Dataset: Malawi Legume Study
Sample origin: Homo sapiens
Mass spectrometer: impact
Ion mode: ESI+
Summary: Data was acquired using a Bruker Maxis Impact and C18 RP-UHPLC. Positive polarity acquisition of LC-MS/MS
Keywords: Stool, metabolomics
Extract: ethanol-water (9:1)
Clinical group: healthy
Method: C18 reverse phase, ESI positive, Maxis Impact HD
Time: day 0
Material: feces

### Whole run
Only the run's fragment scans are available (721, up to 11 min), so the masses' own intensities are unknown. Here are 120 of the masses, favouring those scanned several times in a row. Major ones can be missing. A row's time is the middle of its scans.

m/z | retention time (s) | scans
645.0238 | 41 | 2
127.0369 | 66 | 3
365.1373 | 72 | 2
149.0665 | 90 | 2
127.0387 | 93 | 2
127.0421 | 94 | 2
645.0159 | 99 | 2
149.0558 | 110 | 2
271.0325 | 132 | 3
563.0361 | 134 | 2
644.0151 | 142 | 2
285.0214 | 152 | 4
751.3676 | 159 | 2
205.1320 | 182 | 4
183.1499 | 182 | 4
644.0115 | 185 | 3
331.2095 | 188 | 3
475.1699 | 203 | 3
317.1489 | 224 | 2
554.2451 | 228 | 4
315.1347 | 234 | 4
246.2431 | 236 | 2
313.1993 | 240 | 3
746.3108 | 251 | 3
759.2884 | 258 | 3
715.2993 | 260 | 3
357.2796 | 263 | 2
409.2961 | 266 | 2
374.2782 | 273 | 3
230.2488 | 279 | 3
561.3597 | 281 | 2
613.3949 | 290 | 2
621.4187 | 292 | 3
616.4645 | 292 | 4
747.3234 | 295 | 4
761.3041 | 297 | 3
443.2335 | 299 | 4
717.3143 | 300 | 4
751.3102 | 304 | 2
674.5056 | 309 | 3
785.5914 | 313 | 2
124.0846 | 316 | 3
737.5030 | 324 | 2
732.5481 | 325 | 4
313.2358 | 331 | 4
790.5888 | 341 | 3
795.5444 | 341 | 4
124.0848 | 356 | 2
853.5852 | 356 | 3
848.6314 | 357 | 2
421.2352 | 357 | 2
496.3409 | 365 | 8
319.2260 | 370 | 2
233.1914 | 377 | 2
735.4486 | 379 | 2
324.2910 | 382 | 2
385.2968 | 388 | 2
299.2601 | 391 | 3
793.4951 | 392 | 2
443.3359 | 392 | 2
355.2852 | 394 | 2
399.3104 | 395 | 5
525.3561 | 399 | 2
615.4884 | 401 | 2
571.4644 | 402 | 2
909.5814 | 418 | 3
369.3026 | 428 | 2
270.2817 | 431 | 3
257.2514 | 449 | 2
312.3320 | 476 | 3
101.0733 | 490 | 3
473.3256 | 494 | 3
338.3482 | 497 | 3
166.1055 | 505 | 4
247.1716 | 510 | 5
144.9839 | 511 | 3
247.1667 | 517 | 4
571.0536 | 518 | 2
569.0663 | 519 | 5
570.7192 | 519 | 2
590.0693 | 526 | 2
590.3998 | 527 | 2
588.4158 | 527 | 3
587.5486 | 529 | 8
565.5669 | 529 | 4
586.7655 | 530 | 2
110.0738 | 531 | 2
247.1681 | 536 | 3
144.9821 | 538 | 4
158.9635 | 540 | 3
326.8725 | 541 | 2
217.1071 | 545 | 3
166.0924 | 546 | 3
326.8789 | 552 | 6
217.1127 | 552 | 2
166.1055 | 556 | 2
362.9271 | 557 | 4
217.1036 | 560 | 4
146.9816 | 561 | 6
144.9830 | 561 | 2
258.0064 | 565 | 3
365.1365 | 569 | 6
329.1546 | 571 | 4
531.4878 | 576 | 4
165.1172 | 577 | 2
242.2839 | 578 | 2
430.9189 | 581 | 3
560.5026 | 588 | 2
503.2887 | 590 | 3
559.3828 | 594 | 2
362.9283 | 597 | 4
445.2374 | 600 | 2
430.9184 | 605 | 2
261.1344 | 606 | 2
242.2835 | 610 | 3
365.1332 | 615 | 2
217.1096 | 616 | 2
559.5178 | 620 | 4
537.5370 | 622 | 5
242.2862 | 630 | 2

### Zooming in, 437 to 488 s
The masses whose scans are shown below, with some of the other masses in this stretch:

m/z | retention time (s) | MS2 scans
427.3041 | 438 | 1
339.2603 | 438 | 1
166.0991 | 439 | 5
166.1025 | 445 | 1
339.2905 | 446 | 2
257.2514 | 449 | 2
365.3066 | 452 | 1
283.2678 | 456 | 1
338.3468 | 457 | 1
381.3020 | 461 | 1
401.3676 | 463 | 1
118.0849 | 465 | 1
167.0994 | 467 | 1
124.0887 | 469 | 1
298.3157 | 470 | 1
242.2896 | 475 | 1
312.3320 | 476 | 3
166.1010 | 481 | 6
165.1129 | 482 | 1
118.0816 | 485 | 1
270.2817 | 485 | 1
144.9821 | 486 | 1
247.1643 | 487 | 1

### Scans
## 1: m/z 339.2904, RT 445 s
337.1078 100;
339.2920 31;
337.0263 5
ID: Tentative composition C21H39O3+. A better scan would help confirm this. Much of the strong signal is not assigned to this ion.

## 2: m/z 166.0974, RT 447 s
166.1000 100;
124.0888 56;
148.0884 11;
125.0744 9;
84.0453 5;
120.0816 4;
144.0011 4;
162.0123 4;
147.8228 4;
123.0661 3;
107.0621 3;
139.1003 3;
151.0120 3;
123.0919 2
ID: Fragments with one fitting formula: 120.0816 C8H10N+, 84.0453 C4H6NO+. Candidate ion formulas, none certain: C8H12N3O+, score 0.45. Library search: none.

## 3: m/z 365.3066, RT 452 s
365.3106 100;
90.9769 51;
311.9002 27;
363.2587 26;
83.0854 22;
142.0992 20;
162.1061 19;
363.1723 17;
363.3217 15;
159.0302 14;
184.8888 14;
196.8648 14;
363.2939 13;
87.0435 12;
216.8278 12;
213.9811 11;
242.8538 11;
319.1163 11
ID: Tentative composition C23H41O3+. A better scan would help confirm this.

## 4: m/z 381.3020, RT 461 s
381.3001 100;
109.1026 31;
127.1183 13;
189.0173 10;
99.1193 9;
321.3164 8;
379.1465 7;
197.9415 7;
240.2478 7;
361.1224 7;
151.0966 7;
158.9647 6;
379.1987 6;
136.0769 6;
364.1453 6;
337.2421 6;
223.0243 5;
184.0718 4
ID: Tentative composition C23H41O4+. A better scan would help confirm this.

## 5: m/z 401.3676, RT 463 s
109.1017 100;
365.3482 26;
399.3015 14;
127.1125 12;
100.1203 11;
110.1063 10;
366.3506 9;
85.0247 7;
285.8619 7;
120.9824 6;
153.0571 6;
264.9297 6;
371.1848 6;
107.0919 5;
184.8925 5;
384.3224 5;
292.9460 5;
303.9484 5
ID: Mass differences fit 2 H2O to 365.3482. Fragments with one fitting formula: 127.1125 C8H15O+, 109.1017 C8H13+. Formula: undetermined. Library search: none.

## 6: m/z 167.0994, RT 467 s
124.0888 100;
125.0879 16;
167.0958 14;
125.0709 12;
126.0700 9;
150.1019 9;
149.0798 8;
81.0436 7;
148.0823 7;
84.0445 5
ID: Mass differences fit C2H2O to 125.0879. Formula: undetermined. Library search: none.

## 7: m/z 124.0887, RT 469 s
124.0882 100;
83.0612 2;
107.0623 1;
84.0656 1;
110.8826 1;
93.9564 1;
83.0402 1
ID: Mass differences fit NH3 to 107.0623. Fragments with one fitting formula: 83.0612 C4H7N2+. Formula: undetermined. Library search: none.

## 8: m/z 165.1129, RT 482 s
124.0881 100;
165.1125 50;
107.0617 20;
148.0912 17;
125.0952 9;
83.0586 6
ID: Tentative composition C8H13N4+. Confidence 0.88.
Assigned peaks: 165.1125 = precursor; 124.0881 = C6H10N3+ (C2H3N lost); 107.0617 = C6H7N2+ (C2H6N2 lost)

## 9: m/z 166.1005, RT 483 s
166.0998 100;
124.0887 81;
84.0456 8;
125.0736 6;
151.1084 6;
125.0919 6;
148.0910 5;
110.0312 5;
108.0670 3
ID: Mass differences fit C2H2O to 124.0887. Fragments with one fitting formula: 84.0456 C4H6NO+. Formula: undetermined. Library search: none.

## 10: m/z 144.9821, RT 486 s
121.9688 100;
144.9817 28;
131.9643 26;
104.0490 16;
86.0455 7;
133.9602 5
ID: Tentative composition C5H2N2NaS+. A better scan would help confirm this. Much of the strong signal is not assigned to this ion.

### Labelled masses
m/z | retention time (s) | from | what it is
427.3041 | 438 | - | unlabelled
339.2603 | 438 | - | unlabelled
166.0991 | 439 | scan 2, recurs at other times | unlabelled (perhaps background, or a peak's tail)
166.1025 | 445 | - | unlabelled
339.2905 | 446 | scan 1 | tentatively C21H39O3+ (the spectrum may be mixed)
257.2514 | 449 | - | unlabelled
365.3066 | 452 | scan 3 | tentatively C23H41O3+
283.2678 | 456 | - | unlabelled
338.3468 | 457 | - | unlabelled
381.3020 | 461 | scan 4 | tentatively C23H41O4+
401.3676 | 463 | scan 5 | unlabelled
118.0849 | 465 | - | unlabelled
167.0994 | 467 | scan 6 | unlabelled
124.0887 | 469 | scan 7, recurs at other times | unlabelled (perhaps background, or a peak's tail)
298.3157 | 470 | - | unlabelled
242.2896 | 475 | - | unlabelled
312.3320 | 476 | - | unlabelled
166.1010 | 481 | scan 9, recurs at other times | unlabelled (perhaps background, or a peak's tail)
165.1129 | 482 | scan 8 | tentatively C8H13N4+
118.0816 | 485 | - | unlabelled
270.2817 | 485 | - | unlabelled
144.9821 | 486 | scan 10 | tentatively C5H2N2NaS+ (the spectrum may be mixed)
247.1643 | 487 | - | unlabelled